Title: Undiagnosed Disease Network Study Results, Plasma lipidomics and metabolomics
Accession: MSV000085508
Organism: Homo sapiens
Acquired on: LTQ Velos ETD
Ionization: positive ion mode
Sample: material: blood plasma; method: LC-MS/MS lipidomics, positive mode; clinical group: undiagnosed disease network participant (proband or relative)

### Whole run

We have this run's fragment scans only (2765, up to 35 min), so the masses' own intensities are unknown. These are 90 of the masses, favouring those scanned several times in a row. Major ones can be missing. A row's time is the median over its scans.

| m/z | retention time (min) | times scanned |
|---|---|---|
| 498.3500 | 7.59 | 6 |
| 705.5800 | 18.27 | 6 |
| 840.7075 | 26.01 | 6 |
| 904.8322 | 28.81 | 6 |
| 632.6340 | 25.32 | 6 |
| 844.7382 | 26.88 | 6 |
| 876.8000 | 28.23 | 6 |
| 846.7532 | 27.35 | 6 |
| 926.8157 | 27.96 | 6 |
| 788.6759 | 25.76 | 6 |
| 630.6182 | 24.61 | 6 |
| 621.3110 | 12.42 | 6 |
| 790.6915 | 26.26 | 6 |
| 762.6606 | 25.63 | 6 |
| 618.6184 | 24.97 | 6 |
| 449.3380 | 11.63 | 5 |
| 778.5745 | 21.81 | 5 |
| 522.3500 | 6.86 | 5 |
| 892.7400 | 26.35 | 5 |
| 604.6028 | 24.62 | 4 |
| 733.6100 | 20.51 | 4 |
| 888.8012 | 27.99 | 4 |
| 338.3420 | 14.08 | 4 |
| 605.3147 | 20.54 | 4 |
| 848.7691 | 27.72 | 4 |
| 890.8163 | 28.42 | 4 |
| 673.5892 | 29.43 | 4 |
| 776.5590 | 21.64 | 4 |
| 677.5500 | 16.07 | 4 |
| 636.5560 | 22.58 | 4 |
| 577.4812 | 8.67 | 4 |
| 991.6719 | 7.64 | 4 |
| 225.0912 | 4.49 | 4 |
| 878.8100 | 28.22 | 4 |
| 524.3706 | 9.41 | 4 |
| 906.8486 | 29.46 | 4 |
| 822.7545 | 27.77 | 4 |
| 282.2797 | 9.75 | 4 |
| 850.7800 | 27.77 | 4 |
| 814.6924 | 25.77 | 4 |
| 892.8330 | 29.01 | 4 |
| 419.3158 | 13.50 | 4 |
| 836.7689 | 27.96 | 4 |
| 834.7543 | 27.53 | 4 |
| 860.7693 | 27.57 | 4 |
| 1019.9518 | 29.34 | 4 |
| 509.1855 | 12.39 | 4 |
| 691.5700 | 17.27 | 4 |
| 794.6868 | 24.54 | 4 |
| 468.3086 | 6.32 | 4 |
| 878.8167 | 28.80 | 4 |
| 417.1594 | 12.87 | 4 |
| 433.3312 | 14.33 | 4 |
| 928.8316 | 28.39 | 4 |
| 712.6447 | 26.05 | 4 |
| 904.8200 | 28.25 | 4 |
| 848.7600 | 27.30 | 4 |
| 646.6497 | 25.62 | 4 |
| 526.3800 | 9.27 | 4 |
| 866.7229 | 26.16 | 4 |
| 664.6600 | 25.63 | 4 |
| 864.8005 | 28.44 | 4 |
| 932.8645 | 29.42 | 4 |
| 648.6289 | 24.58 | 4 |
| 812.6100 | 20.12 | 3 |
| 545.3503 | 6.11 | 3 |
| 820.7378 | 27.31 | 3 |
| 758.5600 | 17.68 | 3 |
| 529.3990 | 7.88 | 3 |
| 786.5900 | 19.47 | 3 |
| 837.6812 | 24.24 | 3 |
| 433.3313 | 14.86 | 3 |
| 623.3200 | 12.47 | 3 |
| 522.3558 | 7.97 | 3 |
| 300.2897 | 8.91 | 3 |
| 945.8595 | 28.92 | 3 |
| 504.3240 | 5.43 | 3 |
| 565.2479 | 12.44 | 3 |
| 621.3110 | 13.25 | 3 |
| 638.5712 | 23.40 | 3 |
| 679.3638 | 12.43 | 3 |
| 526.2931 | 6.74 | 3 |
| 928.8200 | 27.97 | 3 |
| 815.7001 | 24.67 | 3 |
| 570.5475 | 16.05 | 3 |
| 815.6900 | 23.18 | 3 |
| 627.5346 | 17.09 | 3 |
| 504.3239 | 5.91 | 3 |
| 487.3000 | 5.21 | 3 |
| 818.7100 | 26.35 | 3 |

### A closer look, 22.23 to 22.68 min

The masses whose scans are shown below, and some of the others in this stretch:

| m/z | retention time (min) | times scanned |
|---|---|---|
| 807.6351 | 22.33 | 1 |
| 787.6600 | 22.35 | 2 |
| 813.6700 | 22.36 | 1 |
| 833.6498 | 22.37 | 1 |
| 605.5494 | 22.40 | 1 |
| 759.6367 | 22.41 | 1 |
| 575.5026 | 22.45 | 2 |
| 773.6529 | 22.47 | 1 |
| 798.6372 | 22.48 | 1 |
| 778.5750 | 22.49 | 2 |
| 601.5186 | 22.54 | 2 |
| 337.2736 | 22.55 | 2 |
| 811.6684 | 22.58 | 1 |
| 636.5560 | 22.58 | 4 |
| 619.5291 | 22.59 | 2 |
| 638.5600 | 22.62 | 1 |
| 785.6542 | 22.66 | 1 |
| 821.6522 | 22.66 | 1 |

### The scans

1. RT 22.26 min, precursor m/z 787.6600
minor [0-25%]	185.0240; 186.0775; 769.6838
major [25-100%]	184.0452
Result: Best ion formula, uncertain: C45H90N2O6P+. The selected precursor is its M+2 isotope peak.

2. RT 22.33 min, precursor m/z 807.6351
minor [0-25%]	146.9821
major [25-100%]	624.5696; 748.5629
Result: A weak lead: SM 40:2;O2, C45H89N2O6P, [M+Na]+. Confidence 0.51.
Fragment ions:
- 748.5629 = C42H80NNaO6P+
- 146.9821 = C2H5NaO4P+

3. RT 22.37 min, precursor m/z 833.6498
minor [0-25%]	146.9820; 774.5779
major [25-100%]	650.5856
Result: Ion C47H91N2NaO6P+, likely [M+Na]+ of C47H91N2O6P; structure open. Confidence 0.82.
Fragment ions:
- 774.5779 = C44H82NNaO6P+
- 146.9820 = C2H5NaO4P+

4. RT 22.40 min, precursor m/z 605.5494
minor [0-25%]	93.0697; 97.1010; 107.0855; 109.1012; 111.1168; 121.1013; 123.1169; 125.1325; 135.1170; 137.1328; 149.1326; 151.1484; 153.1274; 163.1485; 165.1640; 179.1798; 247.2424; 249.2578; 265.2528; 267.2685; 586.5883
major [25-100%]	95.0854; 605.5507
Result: Ion C39H73O4+, likely [M+H-H2O]+ of C39H74O5; structure open. Confidence 0.95.
Fragment ions:
- 605.5507 = C39H73O4+ (precursor)
- 267.2685 = C18H35O+
- 265.2528 = C18H33O+
- 249.2578 = C18H33+
- 247.2424 = C18H31+
- 179.1798 = C13H23+
- 165.1640 = C12H21+
- 163.1485 = C12H19+
- 153.1274 = C10H17O+
- 151.1484 = C11H19+
- 149.1326 = C11H17+
- 137.1328 = C10H17+
- 135.1170 = C10H15+
- 125.1325 = C9H17+
- 123.1169 = C9H15+
- 121.1013 = C9H13+
- 111.1168 = C8H15+
- 109.1012 = C8H13+
- 107.0855 = C8H11+
- 97.1010 = C7H13+
- 95.0854 = C7H11+
- 93.0697 = C7H9+

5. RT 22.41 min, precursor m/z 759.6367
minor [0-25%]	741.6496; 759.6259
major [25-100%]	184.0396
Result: Best ion formula, uncertain: C43H88N2O6P+.

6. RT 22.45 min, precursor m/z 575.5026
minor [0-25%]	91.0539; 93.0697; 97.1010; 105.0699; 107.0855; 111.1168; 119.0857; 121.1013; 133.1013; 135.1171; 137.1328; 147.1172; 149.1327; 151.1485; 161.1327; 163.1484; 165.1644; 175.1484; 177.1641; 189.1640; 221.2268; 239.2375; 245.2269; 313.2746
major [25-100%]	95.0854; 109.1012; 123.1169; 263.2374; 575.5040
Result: The ion is C37H67O4+. Confidence 0.99.
Fragment ions:
- 575.5040 = C37H67O4+ (precursor)
- 313.2746 = C19H37O3+
- 263.2374 = C18H31O+
- 245.2269 = C18H29+
- 239.2375 = C16H31O+
- 221.2268 = C16H29+
- 189.1640 = C14H21+
- 177.1641 = C13H21+
- 175.1484 = C13H19+
- 165.1644 = C12H21+
- 163.1484 = C12H19+
- 161.1327 = C12H17+
- 151.1485 = C11H19+
- 149.1327 = C11H17+
- 147.1172 = C11H15+
- 137.1328 = C10H17+
- 135.1171 = C10H15+
- 133.1013 = C10H13+
- 123.1169 = C9H15+
- 121.1013 = C9H13+
- 119.0857 = C9H11+
- 111.1168 = C8H15+
- 109.1012 = C8H13+
- 107.0855 = C8H11+
- 105.0699 = C8H9+
- 97.1010 = C7H13+
- 95.0854 = C7H11+
- 93.0697 = C7H9+
- 91.0539 = C7H7+

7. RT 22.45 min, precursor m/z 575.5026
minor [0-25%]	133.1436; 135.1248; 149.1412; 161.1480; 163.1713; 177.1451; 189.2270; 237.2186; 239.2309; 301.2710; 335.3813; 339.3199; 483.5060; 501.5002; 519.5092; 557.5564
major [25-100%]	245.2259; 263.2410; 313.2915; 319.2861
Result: Best ion formula, uncertain: C37H67O4+.

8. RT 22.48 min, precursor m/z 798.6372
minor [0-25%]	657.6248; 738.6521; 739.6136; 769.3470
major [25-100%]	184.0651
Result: Probably PC O-38:3, C46H88NO7P, as [M+H]+. A better scan would help confirm this. Confidence 0.87.

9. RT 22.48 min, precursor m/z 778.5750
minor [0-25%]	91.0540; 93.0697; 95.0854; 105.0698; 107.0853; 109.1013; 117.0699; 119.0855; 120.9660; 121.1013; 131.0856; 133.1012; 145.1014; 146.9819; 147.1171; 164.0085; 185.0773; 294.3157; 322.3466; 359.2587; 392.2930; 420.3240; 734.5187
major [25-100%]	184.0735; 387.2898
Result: The ion is C45H81NO7P+. Confidence 1.00.
Fragment ions:
- 420.3240 = C22H47NO4P+
- 392.2930 = C20H43NO4P+
- 387.2898 = C25H39O3+
- 359.2587 = C23H35O3+
- 322.3466 = C22H44N+
- 294.3157 = C20H40N+
- 184.0735 = C5H15NO4P+
- 147.1171 = C11H15+
- 145.1014 = C11H13+
- 133.1012 = C10H13+
- 131.0856 = C10H11+
- 121.1013 = C9H13+
- 119.0855 = C9H11+
- 117.0699 = C9H9+
- 109.1013 = C8H13+
- 107.0853 = C8H11+
- 105.0698 = C8H9+
- 95.0854 = C7H11+
- 93.0697 = C7H9+
- 91.0540 = C7H7+

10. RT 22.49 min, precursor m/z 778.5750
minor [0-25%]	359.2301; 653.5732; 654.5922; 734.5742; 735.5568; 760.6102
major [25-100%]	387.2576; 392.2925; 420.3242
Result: Best ion formula, uncertain: C45H81NO7P+. Confidence 0.74.
Fragment ions:
- 420.3242 = C22H47NO4P+
- 392.2925 = C20H43NO4P+
- 387.2576 = C27H33NO+•

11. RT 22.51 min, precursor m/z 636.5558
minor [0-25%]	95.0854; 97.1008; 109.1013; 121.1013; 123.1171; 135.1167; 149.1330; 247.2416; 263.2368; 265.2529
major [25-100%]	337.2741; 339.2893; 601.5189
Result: [M+NH4]+ of DG 18:1_18:2, C39H70O5 (rule-based lipid annotation).
Fragment ions:
- 601.5189 = C39H69O4+
- 339.2893 = C21H39O3+
- 337.2741 = C21H37O3+
- 265.2529 = C18H33O+
- 263.2368 = C18H31O+
- 247.2416 = C18H31+
- 149.1330 = C11H17+
- 135.1167 = C10H15+
- 123.1171 = C9H15+
- 121.1013 = C9H13+
- 109.1013 = C8H13+
- 97.1008 = C7H13+
- 95.0854 = C7H11+

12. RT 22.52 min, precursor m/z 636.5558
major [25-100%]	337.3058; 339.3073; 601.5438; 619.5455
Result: Best ion formula, uncertain: C39H74NO5+. A better scan would help confirm this. Much of the strong signal is not assigned to this ion.

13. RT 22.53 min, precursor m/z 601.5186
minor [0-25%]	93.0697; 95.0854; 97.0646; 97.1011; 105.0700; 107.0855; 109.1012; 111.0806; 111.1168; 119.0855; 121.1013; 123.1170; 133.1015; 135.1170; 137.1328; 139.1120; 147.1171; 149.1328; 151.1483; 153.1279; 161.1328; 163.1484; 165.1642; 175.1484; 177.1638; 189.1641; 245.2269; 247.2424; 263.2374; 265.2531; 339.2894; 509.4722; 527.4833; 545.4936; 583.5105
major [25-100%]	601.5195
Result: Best ion formula, uncertain: C39H69O4+. Confidence 0.85.
Fragment ions:
- 601.5195 = C39H69O4+ (precursor)
- 583.5105 = C39H67O3+
- 545.4936 = C36H65O3+
- 527.4833 = C36H63O2+
- 509.4722 = C36H61O+
- 339.2894 = C21H39O3+
- 265.2531 = C18H33O+
- 263.2374 = C18H31O+
- 247.2424 = C18H31+
- 245.2269 = C18H29+
- 189.1641 = C14H21+
- 177.1638 = C13H21+
- 175.1484 = C13H19+
- 165.1642 = C12H21+
- 163.1484 = C12H19+
- 161.1328 = C12H17+
- 153.1279 = C10H17O+
- 151.1483 = C11H19+
- 149.1328 = C11H17+
- 147.1171 = C11H15+
- 139.1120 = C9H15O+
- 137.1328 = C10H17+
- 135.1170 = C10H15+
- 133.1015 = C10H13+
- 123.1170 = C9H15+
- 121.1013 = C9H13+
- 119.0855 = C9H11+
- 111.1168 = C8H15+
- 111.0806 = C7H11O+
- 109.1012 = C8H13+
- 107.0855 = C8H11+
- 105.0700 = C8H9+
- 97.1011 = C7H13+
- 97.0646 = C6H9O+
- 95.0854 = C7H11+
- 93.0697 = C7H9+

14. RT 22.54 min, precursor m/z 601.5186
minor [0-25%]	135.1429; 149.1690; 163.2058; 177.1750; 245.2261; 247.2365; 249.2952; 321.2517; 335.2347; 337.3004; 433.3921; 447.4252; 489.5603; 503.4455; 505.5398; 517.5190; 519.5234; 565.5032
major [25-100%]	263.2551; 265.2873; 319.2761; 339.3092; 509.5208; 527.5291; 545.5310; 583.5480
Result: Best ion formula, uncertain: C39H69O4+.

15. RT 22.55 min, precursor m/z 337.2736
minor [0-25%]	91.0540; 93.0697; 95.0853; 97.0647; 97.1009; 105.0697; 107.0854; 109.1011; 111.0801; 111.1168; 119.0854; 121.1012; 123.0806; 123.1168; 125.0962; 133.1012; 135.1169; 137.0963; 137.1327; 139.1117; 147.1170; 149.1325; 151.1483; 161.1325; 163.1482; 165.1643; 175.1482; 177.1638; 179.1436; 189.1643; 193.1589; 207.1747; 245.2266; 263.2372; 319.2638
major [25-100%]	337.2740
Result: The ion is C21H37O3+. Confidence 1.00.
Fragment ions:
- 337.2740 = C21H37O3+ (precursor)
- 319.2638 = C21H35O2+
- 263.2372 = C18H31O+
- 245.2266 = C18H29+
- 207.1747 = C14H23O+
- 193.1589 = C13H21O+
- 189.1643 = C14H21+
- 179.1436 = C12H19O+
- 177.1638 = C13H21+
- 175.1482 = C13H19+
- 165.1643 = C12H21+
- 163.1482 = C12H19+
- 161.1325 = C12H17+
- 151.1483 = C11H19+
- 149.1325 = C11H17+
- 147.1170 = C11H15+
- 139.1117 = C9H15O+
- 137.1327 = C10H17+
- 137.0963 = C9H13O+
- 135.1169 = C10H15+
- 133.1012 = C10H13+
- 125.0962 = C8H13O+
- 123.1168 = C9H15+
- 123.0806 = C8H11O+
- 121.1012 = C9H13+
- 119.0854 = C9H11+
- 111.1168 = C8H15+
- 111.0801 = C7H11O+
- 109.1011 = C8H13+
- 107.0854 = C8H11+
- 105.0697 = C8H9+
- 97.1009 = C7H13+
- 97.0647 = C6H9O+
- 95.0853 = C7H11+
- 93.0697 = C7H9+
- 91.0540 = C7H7+

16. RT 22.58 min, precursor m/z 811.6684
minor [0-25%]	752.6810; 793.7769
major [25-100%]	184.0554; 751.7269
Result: Best ion formula, uncertain: C47H92N2O6P+. A better scan would help confirm this. Much of the strong signal is not assigned to this ion.

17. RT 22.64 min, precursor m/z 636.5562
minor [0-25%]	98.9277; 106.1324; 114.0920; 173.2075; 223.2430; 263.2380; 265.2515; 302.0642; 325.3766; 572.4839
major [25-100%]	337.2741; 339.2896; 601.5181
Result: The fragments point to diacylglycerol: DG 18:1_18:2, C39H70O5, [M+NH4]+.
Fragment ions:
- 601.5181 = C39H69O4+
- 339.2896 = C21H39O3+
- 337.2741 = C21H37O3+
- 263.2380 = C18H31O+
- 223.2430 = C16H31+
- 114.0920 = C6H12NO+

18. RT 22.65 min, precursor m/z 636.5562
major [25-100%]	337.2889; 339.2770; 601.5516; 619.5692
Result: Best ion formula, uncertain: C39H74NO5+. A better scan would help confirm this. Much of the strong signal is not assigned to this ion.

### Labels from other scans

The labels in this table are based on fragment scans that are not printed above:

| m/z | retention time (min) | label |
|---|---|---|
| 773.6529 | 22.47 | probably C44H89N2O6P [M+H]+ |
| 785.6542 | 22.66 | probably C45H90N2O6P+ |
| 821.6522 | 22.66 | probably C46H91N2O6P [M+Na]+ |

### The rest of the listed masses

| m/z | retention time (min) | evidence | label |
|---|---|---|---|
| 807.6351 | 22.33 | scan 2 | tentatively SM 40:2;O2, C45H89N2O6P [M+Na]+ |
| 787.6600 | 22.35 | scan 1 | perhaps an isotope peak of C45H90N2O6P+ |
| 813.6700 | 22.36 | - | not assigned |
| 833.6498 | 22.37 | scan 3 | probably C47H91N2O6P [M+Na]+ |
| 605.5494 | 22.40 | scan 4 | probably C39H74O5 [M+H-H2O]+ |
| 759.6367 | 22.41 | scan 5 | tentatively C43H88N2O6P+ |
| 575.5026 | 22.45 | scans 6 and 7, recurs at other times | C37H67O4+ (perhaps background, or a peak's tail) |
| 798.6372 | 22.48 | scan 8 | likely PC O-38:3, C46H88NO7P [M+H]+ |
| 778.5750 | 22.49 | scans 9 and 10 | C45H81NO7P+ |
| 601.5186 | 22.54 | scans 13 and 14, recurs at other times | tentatively C39H69O4+ (perhaps background, or a peak's tail) |
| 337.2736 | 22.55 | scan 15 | C21H37O3+ |
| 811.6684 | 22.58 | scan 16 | tentatively C47H92N2O6P+ (the spectrum may be mixed) |
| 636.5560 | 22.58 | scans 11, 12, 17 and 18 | DG 18:1_18:2, C39H70O5 [M+NH4]+ |
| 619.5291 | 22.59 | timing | probably [M+H]+ of the molecule that gives 636.5560 (DG 18:1_18:2) |
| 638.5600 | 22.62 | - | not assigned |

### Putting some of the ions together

- At 22.58 min, 2 masses probably come from one molecule, DG 18:1_18:2 (C39H70O5): 636.5560 [M+NH4]+ and 619.5291 [M+H]+.